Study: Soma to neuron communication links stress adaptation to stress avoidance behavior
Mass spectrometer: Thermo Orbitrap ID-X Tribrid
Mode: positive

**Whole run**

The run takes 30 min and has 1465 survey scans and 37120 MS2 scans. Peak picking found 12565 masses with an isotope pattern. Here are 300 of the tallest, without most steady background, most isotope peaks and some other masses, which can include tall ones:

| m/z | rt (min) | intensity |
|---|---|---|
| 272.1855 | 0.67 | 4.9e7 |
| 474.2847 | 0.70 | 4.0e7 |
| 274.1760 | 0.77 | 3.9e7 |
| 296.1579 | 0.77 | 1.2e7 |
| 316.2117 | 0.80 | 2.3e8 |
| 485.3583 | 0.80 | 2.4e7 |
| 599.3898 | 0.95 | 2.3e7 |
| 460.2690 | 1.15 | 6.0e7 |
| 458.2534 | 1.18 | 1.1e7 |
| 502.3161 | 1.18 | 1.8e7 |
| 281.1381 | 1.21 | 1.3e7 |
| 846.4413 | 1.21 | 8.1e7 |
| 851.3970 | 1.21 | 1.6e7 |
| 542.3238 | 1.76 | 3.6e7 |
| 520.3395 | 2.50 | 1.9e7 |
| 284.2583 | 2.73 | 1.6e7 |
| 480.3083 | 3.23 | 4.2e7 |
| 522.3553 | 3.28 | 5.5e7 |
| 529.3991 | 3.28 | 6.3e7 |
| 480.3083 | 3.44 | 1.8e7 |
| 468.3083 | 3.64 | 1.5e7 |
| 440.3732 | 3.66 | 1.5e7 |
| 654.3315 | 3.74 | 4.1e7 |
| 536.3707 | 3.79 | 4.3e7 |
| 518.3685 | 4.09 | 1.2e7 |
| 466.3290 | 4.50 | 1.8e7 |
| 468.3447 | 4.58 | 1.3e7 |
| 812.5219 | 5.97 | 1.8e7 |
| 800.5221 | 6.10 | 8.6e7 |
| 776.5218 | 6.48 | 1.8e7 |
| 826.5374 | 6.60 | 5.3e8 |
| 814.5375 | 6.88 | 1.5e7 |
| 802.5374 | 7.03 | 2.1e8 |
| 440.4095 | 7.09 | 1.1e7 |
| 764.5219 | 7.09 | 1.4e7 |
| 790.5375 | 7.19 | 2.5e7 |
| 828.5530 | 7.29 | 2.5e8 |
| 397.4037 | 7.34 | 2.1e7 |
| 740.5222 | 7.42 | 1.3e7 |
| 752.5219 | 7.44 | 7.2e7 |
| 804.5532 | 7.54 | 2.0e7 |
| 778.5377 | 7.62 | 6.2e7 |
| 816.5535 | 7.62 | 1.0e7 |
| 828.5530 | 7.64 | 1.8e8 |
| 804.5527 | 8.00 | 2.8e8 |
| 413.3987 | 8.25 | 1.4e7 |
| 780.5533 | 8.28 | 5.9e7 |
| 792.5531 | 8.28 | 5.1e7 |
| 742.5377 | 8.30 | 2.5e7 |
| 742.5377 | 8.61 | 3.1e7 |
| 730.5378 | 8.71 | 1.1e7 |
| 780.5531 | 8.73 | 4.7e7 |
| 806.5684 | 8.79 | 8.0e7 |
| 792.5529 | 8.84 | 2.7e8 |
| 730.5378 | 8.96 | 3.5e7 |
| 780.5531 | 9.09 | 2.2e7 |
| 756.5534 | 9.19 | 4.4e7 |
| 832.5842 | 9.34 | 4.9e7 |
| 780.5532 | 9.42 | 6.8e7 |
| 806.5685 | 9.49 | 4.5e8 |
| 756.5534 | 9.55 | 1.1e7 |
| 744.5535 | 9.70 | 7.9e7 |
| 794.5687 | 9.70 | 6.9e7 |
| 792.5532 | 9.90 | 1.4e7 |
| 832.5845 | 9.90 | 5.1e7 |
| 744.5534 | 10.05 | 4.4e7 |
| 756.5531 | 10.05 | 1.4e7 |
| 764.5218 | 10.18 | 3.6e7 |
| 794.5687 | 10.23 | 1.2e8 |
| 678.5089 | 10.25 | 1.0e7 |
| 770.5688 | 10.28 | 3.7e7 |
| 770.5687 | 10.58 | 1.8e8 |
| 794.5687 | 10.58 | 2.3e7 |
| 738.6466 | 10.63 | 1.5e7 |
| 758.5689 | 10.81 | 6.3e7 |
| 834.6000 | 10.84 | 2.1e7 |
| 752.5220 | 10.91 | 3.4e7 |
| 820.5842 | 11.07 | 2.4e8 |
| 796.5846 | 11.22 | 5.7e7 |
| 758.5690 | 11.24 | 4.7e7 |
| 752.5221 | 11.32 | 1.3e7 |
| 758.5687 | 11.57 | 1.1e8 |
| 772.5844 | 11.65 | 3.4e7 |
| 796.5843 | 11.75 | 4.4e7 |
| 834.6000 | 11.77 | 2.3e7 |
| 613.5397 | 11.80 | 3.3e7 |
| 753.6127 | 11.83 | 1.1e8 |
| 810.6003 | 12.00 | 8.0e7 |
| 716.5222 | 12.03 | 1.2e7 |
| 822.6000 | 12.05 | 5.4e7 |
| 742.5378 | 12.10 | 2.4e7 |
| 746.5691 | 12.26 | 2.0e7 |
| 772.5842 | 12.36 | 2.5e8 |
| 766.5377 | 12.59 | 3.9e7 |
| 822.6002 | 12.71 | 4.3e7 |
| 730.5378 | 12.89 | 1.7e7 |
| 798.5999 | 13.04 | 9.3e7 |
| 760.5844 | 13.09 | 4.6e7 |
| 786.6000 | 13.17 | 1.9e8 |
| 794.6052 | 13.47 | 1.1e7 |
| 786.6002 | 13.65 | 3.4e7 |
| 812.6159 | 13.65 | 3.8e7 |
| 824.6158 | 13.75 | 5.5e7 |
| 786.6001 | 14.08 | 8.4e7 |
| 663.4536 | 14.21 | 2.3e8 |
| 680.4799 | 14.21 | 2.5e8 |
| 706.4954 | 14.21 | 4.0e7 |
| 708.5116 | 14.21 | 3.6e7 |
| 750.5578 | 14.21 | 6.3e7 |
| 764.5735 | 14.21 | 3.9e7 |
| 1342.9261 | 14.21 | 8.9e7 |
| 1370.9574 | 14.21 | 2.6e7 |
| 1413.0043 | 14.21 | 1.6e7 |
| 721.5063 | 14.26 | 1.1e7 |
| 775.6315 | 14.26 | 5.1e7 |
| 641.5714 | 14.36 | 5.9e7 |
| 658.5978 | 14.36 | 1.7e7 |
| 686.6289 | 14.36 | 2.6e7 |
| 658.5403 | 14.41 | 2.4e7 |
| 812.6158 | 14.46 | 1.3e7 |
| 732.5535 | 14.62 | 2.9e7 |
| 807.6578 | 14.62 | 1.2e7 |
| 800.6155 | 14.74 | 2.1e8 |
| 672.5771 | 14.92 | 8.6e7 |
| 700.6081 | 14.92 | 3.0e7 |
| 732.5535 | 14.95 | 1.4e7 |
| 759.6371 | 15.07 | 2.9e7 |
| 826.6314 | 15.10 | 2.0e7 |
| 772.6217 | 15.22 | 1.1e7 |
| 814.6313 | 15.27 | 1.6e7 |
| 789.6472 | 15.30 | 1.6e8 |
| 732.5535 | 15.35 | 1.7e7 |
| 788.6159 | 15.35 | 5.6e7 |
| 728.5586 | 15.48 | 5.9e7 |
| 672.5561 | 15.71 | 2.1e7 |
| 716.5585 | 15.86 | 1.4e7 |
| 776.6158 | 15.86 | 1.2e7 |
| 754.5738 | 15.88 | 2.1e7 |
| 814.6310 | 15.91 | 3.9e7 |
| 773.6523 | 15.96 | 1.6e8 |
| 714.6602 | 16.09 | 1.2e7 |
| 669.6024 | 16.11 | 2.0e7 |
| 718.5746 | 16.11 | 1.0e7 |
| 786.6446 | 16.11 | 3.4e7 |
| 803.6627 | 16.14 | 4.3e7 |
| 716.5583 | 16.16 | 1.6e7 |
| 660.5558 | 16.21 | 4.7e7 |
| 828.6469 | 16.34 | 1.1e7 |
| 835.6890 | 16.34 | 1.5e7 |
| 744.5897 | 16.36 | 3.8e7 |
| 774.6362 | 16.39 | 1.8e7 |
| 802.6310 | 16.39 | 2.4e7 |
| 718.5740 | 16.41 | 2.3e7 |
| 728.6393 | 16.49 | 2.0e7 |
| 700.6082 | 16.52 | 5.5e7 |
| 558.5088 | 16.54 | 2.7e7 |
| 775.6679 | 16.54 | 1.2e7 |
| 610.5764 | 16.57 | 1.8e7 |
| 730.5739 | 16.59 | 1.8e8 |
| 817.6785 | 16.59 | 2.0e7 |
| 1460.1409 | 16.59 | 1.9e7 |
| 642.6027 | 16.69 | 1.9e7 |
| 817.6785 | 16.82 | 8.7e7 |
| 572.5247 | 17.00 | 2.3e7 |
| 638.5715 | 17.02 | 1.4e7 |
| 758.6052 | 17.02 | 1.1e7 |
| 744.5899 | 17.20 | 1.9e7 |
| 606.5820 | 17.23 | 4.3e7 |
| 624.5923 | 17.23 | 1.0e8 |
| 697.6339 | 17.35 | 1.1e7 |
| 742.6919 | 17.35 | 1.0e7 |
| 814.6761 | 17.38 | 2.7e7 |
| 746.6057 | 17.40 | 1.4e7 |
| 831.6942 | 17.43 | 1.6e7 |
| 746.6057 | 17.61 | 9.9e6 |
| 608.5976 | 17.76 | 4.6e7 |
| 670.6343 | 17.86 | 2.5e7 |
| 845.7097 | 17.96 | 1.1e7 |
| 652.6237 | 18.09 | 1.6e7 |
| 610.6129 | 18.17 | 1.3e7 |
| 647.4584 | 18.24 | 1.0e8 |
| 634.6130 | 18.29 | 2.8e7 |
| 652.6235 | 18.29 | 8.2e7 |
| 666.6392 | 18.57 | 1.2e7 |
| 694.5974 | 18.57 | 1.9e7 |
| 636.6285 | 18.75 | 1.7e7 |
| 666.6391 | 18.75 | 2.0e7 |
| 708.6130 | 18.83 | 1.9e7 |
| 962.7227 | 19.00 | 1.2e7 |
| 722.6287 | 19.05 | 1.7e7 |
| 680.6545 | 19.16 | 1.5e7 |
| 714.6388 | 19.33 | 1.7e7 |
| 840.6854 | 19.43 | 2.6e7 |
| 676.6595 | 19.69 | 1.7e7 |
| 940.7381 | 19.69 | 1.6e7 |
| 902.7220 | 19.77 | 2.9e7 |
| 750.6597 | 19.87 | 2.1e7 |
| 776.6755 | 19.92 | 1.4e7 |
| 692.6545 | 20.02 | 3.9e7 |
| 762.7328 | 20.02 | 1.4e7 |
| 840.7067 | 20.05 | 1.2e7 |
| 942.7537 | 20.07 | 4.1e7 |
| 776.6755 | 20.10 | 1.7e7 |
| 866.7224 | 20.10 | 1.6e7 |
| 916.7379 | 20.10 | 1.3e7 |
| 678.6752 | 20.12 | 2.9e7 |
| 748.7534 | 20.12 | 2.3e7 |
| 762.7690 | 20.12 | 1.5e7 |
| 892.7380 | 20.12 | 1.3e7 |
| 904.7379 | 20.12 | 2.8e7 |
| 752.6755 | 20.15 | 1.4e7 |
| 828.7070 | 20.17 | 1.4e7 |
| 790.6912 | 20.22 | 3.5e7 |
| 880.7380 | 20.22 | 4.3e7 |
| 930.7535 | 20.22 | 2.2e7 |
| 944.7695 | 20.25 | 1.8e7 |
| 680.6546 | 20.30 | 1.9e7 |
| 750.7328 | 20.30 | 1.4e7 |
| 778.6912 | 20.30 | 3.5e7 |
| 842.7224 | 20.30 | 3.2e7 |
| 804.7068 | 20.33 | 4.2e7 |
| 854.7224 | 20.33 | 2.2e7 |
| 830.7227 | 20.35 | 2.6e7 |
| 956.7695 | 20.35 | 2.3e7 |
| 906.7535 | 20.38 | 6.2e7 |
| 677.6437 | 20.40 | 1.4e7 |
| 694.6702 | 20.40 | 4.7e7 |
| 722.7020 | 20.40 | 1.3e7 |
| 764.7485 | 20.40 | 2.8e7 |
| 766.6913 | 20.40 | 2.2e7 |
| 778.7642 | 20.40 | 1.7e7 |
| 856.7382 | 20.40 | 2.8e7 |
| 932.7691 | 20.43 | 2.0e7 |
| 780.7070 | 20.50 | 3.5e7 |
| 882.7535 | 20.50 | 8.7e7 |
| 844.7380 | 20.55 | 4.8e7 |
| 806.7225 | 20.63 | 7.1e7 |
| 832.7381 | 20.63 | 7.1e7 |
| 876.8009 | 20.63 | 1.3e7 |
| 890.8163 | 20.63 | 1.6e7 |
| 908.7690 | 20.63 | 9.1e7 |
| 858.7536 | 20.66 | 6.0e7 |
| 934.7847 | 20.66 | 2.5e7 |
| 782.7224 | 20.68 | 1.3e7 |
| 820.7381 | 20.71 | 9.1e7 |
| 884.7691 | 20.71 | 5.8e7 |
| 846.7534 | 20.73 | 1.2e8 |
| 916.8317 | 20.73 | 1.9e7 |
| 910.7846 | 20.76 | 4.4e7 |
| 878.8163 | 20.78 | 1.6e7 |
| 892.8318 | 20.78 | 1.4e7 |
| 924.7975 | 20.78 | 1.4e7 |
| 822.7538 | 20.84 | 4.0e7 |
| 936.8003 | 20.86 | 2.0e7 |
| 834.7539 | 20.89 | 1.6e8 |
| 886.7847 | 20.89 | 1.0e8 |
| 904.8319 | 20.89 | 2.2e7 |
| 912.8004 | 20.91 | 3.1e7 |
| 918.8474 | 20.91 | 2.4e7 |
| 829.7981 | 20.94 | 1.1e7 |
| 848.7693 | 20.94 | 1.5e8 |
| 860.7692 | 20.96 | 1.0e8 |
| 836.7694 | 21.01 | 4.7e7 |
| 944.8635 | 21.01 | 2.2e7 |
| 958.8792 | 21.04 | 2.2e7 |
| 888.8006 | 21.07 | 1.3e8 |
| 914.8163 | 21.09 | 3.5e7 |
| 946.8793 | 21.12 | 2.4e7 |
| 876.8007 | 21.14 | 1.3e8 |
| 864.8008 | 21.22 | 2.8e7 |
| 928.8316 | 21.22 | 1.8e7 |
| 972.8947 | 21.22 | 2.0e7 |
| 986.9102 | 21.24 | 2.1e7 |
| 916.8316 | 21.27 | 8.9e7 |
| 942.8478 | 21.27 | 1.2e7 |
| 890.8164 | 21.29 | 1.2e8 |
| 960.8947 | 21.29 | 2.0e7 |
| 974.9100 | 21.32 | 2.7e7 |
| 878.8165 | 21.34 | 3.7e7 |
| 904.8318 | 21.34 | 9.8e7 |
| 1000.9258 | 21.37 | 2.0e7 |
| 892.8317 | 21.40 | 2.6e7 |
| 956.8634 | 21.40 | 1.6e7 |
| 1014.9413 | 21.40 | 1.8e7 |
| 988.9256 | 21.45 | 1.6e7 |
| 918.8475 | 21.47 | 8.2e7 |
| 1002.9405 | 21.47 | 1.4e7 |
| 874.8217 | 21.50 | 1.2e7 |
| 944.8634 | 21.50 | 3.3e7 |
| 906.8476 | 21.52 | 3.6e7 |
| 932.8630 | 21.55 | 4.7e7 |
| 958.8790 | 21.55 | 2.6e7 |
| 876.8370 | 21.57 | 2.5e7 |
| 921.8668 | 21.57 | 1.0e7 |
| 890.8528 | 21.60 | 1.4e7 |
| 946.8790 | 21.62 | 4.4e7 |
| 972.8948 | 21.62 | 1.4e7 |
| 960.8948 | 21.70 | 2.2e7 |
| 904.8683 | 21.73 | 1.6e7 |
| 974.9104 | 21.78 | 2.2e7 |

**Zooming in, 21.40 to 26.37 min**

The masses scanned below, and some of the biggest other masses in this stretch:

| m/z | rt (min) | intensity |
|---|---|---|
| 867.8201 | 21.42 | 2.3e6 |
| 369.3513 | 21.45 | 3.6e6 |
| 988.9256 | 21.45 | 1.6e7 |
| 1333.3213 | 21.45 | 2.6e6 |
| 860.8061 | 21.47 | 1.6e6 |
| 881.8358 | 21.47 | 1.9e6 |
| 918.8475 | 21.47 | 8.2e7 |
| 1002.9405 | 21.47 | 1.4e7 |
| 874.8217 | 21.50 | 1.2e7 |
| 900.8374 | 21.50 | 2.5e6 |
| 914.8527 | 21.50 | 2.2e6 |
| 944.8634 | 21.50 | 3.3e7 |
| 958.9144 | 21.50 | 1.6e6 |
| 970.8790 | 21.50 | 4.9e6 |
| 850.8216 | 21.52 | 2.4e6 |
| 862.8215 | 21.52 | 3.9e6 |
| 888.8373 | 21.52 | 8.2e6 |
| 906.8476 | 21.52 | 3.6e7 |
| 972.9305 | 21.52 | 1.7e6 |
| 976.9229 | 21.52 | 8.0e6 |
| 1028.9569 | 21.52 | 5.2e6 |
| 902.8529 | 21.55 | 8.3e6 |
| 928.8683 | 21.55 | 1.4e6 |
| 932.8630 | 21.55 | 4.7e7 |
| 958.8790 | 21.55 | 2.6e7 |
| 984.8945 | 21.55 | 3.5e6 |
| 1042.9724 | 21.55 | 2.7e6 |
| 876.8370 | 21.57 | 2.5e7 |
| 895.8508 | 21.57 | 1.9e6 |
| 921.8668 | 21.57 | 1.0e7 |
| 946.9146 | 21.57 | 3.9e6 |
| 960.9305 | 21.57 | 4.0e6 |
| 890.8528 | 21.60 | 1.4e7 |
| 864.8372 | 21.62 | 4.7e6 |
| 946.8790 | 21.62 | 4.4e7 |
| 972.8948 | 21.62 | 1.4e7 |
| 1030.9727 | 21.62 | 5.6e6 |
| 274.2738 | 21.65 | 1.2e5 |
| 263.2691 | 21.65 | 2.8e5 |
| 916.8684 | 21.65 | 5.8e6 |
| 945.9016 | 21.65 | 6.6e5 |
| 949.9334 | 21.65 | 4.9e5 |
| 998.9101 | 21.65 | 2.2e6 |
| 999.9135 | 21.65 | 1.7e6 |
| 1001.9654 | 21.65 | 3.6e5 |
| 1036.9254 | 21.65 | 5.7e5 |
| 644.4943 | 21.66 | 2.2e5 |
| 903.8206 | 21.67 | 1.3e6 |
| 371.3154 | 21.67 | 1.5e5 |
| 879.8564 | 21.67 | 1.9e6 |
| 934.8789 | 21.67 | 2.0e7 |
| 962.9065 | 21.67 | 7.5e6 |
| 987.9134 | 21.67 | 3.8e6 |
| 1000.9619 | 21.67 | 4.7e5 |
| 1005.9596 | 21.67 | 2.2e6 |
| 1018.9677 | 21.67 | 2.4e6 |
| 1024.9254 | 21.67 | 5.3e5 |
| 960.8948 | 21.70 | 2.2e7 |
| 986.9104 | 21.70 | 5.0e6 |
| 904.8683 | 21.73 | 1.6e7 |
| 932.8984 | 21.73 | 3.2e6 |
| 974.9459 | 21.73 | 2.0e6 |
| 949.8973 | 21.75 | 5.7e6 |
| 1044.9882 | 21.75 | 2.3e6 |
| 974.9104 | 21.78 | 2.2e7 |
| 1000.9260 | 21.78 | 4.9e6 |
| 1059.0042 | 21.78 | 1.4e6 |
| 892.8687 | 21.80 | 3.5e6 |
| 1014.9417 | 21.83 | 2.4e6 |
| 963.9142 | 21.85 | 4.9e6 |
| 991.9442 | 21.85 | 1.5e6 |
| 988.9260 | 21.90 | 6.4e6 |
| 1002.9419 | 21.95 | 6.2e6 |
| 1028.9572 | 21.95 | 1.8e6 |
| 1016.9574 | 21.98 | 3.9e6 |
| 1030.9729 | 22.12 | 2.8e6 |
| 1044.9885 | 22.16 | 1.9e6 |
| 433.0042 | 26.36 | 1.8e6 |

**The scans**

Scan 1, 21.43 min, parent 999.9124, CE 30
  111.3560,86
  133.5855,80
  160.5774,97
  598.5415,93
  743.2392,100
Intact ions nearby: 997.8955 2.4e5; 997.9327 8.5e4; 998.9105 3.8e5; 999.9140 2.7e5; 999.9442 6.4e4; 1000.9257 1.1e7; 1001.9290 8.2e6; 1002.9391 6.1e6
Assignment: Best ion formula, uncertain: C64H120NO6+. The selected precursor is its M+1 isotope peak.

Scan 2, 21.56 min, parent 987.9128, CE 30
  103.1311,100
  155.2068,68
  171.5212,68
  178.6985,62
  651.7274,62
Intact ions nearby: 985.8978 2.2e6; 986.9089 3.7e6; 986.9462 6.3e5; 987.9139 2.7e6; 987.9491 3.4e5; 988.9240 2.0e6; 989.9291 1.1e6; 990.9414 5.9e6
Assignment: Best ion formula, uncertain: C63H120NO6+. The selected precursor is its M+1 isotope peak.

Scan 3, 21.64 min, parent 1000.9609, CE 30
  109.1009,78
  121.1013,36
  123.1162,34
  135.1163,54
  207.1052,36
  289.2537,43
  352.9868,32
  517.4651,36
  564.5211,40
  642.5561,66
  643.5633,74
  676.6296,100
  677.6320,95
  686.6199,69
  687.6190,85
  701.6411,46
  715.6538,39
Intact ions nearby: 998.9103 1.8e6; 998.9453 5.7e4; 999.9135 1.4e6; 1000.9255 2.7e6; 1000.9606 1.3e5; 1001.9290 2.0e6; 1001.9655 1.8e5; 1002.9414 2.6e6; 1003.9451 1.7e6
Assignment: Ion formula C65H126NO5+; adduct and structure open. A better scan would help confirm this. The spectrum may be mixed.

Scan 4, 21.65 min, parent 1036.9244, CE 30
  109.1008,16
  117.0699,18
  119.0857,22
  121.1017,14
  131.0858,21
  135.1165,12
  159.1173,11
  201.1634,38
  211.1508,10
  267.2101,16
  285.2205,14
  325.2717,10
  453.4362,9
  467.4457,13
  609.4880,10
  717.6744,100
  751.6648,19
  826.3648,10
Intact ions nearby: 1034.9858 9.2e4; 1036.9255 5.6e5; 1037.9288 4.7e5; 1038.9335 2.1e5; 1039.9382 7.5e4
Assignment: Ion formula C65H123NNaO6+; adduct and structure open. This ion alone may not settle the call. Estimated probability 0.91.
Peak assignments: 109.1008 = C8H13+; 117.0699 = C9H9+; 119.0857 = C9H11+; 121.1017 = C9H13+; 131.0858 = C10H11+; 135.1165 = C10H15+; 159.1173 = C12H15+; 201.1634 = C15H21+; 267.2101 = C20H27+; 285.2205 = C20H29O+; 467.4457 = C30H59O3+; 717.6744 = C47H89O4+

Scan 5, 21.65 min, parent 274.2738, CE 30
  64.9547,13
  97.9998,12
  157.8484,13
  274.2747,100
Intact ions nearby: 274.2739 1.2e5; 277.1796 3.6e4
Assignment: Best ion formula, uncertain: C16H36NO2+.

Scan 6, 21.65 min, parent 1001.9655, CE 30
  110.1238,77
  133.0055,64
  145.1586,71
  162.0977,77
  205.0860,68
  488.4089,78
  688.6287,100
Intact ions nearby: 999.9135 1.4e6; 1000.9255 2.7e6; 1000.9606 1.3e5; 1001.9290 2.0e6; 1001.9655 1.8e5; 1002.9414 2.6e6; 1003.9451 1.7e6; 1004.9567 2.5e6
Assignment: Best ion formula, uncertain: C65H126NO5+. The selected precursor is its M+1 isotope peak. The spectrum may be mixed.

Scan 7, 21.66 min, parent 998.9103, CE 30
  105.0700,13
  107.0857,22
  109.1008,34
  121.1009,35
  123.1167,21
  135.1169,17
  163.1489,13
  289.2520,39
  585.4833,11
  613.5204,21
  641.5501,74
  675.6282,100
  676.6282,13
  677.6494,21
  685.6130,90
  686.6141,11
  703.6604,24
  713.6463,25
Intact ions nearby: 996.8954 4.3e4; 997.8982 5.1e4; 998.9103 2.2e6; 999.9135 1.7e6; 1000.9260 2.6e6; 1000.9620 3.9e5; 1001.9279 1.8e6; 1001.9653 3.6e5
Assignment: Lipid: TG 61:4 (C64H116O6, [M+NH4]+).
Peak assignments: 105.0700 = C8H9+; 107.0857 = C8H11+; 109.1008 = C8H13+; 121.1009 = C9H13+; 123.1167 = C9H15+; 135.1169 = C10H15+; 289.2520 = C20H33O+; 641.5501 = C42H73O4+; 675.6282 = C44H83O4+; 685.6130 = C45H81O4+; 703.6604 = C46H87O4+

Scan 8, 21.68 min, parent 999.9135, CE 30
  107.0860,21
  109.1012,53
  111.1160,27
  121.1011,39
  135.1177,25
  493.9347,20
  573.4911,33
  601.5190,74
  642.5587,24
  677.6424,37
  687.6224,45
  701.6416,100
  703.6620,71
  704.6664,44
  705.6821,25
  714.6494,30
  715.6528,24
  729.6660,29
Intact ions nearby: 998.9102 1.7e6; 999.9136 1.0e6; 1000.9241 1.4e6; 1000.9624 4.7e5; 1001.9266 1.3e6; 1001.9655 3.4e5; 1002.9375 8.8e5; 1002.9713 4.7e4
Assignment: Best ion formula, uncertain: C64H120NO6+.

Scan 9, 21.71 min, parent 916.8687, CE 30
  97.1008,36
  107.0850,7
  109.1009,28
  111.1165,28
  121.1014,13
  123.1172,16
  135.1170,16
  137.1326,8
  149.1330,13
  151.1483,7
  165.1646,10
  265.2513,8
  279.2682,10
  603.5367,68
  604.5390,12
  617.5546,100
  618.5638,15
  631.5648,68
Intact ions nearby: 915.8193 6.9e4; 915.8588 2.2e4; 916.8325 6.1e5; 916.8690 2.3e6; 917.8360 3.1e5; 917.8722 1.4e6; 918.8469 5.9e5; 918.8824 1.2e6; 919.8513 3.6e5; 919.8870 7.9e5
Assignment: Best ion formula, uncertain: C59H114NO5+. Estimated probability 0.73.
Peak assignments: 97.1008 = C7H13+; 107.0850 = C8H11+; 109.1009 = C8H13+; 111.1165 = C8H15+; 121.1014 = C9H13+; 123.1172 = C9H15+; 135.1170 = C10H15+; 137.1326 = C10H17+; 149.1330 = C11H17+; 151.1483 = C11H19+; 265.2513 = C18H33O+; 279.2682 = C19H35O+; 631.5648 = C41H75O4+

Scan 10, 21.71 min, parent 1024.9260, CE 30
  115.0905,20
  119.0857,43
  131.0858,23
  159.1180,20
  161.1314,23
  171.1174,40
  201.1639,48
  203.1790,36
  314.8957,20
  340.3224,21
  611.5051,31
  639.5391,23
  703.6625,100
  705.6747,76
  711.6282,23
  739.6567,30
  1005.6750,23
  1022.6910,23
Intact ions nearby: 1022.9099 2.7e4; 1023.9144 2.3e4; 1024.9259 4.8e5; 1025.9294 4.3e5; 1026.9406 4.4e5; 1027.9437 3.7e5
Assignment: Best ion formula, uncertain: C66H122NO6+. Estimated probability 0.85. Class: Glycerolipids.
Peak assignments: 119.0857 = C9H11+; 131.0858 = C10H11+; 161.1314 = C12H17+; 171.1174 = C13H15+; 201.1639 = C15H21+; 203.1790 = C15H23+; 703.6625 = C49H85NO+•; 705.6747 = C46H89O4+; 711.6282 = C47H83O4+; 739.6567 = C49H87O4+

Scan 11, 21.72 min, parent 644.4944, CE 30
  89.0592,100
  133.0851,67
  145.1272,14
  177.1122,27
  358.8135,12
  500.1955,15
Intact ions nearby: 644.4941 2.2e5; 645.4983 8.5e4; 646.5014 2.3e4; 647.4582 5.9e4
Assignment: Likely formula C32H66O11 ([M+NH4]+, ion C32H70NO11+). Estimated probability 0.86.
Peak assignments: 89.0592 = C4H9O2+; 133.0851 = C6H13O3+; 177.1122 = C8H17O4+
Ranked candidates for C32H66O11 [M+NH4]+: CCCCCCCCCCCCOCCOCCOCCOCCOCCOCCOCCOCCOCCOCCO: 37%; CC(C)CC(C)CC(CC(C)C)OCCOCCOCCOCCOCCOCCOCCOCCOCCOCCO: 6%; CCCCCCCCCCC(C)OCCOCCOCCOCCOCCOCCOCCOCCOCCOCCO (in silico): 4%; something else: 53%

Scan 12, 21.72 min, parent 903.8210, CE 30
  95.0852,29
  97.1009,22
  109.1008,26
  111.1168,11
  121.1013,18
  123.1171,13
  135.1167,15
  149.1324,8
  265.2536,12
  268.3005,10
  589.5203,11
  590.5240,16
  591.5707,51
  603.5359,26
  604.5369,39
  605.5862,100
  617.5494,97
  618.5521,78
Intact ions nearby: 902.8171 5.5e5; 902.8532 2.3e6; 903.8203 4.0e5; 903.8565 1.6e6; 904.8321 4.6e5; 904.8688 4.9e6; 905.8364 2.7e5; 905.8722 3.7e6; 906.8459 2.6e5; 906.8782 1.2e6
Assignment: Best ion formula, uncertain: C57H108NO6+. The spectrum may be mixed.

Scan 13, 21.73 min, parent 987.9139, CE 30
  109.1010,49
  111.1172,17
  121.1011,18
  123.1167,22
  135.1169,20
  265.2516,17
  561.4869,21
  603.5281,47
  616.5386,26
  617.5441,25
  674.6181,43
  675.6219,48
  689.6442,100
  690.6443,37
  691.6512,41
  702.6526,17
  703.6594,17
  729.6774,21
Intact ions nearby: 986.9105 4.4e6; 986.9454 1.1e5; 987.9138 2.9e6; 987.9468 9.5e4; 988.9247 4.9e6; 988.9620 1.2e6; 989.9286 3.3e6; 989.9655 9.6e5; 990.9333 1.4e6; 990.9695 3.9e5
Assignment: Best ion formula, uncertain: C63H120NO6+.

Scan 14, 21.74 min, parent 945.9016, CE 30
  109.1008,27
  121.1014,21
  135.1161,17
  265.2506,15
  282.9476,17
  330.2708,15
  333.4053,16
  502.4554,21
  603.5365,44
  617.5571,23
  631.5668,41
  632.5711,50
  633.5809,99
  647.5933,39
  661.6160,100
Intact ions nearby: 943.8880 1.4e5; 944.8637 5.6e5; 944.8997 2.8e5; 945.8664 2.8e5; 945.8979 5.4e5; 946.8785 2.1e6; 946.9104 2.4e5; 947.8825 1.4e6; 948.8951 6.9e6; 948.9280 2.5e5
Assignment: Best ion formula, uncertain: C61H118NO5+. The selected precursor is its M+1 isotope peak.

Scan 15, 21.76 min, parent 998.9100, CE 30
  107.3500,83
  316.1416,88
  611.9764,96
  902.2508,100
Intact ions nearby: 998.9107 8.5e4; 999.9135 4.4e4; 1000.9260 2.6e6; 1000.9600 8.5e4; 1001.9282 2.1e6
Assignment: Best ion formula, uncertain: C64H120NO6+. A better scan would help confirm this. Some main peaks are unassigned, so the spectrum may be mixed.

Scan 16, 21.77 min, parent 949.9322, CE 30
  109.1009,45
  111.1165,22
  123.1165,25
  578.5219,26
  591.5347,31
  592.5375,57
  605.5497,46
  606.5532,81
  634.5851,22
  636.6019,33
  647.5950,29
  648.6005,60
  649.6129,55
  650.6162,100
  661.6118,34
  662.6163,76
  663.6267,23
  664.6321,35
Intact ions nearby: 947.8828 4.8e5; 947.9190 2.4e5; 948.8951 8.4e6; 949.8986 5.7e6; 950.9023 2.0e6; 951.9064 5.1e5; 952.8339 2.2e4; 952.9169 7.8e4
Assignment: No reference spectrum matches. No formula scored well. By mass alone: 123.1165 C9H15+, 111.1165 C8H15+, 109.1009 C8H13+. The spectrum may be mixed.

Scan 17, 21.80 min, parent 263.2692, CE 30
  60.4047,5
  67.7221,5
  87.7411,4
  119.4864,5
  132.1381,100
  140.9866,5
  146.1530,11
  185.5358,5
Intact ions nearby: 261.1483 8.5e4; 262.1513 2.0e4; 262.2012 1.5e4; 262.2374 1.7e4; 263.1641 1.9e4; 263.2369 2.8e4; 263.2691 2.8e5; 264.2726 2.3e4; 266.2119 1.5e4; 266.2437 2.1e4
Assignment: Best ion formula, uncertain: C14H35N2O2+. Estimated probability 0.52.
Peak assignments: 132.1381 = C7H18NO+; 146.1530 = C8H20NO+

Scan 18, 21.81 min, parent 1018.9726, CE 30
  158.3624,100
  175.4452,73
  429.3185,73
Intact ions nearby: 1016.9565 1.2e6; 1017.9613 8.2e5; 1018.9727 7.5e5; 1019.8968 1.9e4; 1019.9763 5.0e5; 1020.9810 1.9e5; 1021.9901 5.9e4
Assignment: Best ion formula, uncertain: C65H128NO6+. A better scan would help confirm this. Some main peaks are unassigned, so the spectrum may be mixed.

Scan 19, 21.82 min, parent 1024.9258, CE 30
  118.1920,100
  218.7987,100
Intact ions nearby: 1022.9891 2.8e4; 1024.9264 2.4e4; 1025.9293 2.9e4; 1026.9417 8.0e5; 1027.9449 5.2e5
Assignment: Best ion formula, uncertain: C66H122NO6+. A better scan would help confirm this. Some main peaks are unassigned, so the spectrum may be mixed.

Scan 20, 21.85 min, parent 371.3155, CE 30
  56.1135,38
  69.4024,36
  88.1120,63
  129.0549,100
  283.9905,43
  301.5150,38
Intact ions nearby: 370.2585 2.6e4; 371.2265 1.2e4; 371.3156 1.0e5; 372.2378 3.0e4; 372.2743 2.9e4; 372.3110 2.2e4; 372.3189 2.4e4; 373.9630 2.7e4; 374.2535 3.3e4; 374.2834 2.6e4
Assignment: Best ion formula, uncertain: C22H43O4+. Some main peaks are unassigned, so the spectrum may be mixed.

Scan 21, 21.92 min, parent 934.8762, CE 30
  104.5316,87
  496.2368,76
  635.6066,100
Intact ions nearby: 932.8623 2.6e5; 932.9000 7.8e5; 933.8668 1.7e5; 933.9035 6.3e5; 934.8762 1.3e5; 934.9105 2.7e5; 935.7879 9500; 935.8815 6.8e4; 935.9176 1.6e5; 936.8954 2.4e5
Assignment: Ion formula C59H116NO6+; adduct and structure open. A better scan would help confirm this. The spectrum may be mixed.

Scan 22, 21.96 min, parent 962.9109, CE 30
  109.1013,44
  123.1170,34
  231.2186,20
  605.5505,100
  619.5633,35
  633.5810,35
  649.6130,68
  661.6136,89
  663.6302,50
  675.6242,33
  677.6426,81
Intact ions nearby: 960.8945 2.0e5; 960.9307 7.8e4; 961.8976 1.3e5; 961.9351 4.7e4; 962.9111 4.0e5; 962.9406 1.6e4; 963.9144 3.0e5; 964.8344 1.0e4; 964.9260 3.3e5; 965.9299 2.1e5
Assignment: Ion formula C61H120NO6+; adduct and structure open. Estimated probability 0.97. Class: Glycerolipids.
Peak assignments: 109.1013 = C8H13+; 123.1170 = C9H15+; 605.5505 = C39H73O4+; 619.5633 = C40H75O4+; 633.5810 = C41H77O4+; 649.6130 = C42H81O4+; 677.6426 = C44H85O4+

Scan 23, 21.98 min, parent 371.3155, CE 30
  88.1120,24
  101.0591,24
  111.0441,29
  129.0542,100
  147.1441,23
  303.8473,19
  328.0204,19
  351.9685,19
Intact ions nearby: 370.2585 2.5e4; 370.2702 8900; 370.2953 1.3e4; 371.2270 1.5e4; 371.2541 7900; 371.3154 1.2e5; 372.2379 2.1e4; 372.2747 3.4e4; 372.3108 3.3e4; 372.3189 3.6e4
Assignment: Ion formula C22H43O4+; adduct and structure open. Estimated probability 0.96.
Peak assignments: 101.0591 = C5H9O2+; 111.0441 = C6H7O2+; 129.0542 = C6H9O3+

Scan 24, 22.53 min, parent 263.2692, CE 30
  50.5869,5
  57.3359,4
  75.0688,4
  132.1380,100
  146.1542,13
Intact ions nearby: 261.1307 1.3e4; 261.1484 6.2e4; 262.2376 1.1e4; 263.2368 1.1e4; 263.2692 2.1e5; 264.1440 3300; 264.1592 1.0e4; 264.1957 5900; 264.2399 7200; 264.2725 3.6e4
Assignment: Best ion formula, uncertain: C14H35N2O2+. A better scan would help confirm this. Estimated probability 0.73.
Peak assignments: 132.1380 = C7H18NO+; 146.1542 = C8H20NO+

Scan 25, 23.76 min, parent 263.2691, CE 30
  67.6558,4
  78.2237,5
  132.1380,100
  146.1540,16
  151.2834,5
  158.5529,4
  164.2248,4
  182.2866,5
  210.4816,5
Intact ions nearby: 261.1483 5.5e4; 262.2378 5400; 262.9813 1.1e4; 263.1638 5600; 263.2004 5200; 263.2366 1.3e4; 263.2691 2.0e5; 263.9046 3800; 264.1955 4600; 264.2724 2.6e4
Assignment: Best ion formula, uncertain: C14H35N2O2+. A better scan would help confirm this. Estimated probability 0.73.
Peak assignments: 132.1380 = C7H18NO+; 146.1540 = C8H20NO+

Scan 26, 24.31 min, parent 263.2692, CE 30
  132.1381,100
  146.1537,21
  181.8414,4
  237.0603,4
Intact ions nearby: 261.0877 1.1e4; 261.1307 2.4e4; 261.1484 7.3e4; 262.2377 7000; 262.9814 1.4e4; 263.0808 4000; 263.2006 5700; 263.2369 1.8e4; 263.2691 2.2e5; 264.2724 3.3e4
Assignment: Best ion formula, uncertain: C14H35N2O2+. Estimated probability 0.51.
Peak assignments: 132.1381 = C7H18NO+; 146.1537 = C8H20NO+

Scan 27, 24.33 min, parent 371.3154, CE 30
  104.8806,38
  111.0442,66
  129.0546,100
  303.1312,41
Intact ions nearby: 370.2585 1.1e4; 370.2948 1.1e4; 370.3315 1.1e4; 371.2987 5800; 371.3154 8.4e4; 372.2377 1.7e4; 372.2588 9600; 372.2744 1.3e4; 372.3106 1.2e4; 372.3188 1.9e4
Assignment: Best ion formula, uncertain: C22H43O4+. Estimated probability 0.89.
Peak assignments: 111.0442 = C6H7O2+; 129.0546 = C6H9O3+

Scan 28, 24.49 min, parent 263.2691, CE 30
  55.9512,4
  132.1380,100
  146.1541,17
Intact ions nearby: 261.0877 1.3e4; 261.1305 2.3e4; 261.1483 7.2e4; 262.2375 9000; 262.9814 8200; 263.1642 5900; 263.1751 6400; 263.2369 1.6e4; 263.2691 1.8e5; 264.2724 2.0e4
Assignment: Best ion formula, uncertain: C14H35N2O2+. A better scan would help confirm this. Estimated probability 0.72.
Peak assignments: 132.1380 = C7H18NO+; 146.1541 = C8H20NO+

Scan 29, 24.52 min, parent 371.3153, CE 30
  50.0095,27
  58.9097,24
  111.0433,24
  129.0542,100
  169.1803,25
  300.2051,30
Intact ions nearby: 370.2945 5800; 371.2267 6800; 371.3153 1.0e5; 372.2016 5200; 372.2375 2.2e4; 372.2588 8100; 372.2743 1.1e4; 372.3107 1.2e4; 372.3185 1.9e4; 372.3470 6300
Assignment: Best ion formula, uncertain: C22H43O4+. Estimated probability 0.51.
Peak assignments: 111.0433 = C6H7O2+; 129.0542 = C6H9O3+

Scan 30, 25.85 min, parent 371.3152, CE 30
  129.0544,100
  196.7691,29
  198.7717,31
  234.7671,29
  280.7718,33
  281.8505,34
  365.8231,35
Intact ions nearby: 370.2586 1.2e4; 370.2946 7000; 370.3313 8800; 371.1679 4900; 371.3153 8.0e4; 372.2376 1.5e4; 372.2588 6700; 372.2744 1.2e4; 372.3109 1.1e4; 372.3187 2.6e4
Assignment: Ion formula C22H43O4+; adduct and structure open. A better scan would help confirm this. Some main peaks are unassigned, so the spectrum may be mixed.

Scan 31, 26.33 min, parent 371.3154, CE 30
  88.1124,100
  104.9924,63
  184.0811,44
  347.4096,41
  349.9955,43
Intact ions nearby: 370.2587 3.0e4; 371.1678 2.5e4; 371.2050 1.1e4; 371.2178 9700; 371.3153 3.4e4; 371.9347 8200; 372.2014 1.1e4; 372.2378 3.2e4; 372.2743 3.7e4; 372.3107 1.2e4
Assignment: Ion formula C22H43O4+; adduct and structure open. A better scan would help confirm this. Some main peaks are unassigned, so the spectrum may be mixed. The spectrum may be mixed.

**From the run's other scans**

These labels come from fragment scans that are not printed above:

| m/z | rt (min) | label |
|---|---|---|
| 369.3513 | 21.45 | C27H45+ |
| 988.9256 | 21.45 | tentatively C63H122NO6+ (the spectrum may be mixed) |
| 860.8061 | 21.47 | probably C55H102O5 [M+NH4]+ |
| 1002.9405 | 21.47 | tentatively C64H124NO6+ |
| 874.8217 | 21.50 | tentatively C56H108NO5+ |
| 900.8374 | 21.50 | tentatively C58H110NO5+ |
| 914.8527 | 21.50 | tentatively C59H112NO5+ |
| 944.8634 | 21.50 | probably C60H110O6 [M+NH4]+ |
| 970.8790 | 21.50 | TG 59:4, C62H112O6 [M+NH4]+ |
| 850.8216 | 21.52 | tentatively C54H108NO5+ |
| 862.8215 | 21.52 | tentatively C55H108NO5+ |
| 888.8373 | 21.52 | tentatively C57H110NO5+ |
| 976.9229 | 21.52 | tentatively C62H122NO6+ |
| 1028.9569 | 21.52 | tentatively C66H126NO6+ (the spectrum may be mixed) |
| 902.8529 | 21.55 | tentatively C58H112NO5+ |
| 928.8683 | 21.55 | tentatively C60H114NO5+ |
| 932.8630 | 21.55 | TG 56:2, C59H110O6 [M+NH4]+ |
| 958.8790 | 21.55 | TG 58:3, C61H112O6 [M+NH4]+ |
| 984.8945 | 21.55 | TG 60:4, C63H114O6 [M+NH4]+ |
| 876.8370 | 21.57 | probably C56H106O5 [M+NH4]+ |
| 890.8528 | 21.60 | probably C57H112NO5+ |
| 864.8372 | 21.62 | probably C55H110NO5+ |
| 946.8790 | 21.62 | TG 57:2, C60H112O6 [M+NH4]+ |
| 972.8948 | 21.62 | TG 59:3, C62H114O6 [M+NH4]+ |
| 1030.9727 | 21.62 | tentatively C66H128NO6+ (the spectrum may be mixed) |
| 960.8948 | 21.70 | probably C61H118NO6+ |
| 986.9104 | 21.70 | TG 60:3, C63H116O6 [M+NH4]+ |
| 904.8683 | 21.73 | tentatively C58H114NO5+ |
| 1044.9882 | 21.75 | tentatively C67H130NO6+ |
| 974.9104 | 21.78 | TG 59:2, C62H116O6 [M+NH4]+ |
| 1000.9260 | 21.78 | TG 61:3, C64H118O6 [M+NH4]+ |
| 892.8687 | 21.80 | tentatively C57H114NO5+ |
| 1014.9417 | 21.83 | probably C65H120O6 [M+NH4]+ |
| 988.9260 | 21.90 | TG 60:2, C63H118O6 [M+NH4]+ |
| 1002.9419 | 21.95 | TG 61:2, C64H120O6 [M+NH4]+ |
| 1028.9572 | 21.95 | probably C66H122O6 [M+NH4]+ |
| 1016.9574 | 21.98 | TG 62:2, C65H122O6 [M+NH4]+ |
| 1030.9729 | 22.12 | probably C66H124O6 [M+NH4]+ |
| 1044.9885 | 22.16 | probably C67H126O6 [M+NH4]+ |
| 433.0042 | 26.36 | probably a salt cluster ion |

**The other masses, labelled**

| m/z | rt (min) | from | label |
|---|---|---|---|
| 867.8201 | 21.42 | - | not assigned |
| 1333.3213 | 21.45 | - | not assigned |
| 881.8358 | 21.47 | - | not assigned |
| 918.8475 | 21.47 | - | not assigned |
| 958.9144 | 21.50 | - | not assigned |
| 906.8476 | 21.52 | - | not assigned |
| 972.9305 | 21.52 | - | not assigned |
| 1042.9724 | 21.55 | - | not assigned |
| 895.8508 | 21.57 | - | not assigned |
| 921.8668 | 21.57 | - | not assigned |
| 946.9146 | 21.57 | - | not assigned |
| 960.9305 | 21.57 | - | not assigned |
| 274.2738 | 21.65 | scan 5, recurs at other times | tentatively C16H36NO2+ (perhaps background, or a peak's tail) |
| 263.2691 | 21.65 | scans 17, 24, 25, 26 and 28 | tentatively C14H35N2O2+ |
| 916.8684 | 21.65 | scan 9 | tentatively C59H114NO5+ |
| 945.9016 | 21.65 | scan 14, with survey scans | probably an isotope peak of 944.8992 |
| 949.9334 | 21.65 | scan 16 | not assigned |
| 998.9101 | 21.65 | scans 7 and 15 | TG 61:4, C64H116O6 [M+NH4]+ |
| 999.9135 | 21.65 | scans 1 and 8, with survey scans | probably an isotope peak of 998.9101 |
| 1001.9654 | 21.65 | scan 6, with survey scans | probably an isotope peak of 1000.9619 |
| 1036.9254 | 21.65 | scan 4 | probably C65H123NNaO6+ |
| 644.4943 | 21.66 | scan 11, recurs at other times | probably C32H66O11 [M+NH4]+ (perhaps background, or a peak's tail) |
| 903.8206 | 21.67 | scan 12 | perhaps an isotope peak of C57H108NO6+ |
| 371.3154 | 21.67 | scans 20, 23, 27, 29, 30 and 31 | tentatively C22H43O4+ (the spectrum may be mixed) |
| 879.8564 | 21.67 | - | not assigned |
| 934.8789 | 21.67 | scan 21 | probably C59H116NO6+ (the spectrum may be mixed) |
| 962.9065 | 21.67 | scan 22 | C61H120NO6+ |
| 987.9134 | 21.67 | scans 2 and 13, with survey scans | probably an isotope peak of 986.9104 |
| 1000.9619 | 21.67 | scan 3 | probably C65H126NO5+ (the spectrum may be mixed) |
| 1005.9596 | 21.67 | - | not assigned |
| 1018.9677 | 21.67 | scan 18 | tentatively C65H128NO6+ (the spectrum may be mixed) |
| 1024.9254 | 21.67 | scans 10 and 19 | tentatively C66H122NO6+ |
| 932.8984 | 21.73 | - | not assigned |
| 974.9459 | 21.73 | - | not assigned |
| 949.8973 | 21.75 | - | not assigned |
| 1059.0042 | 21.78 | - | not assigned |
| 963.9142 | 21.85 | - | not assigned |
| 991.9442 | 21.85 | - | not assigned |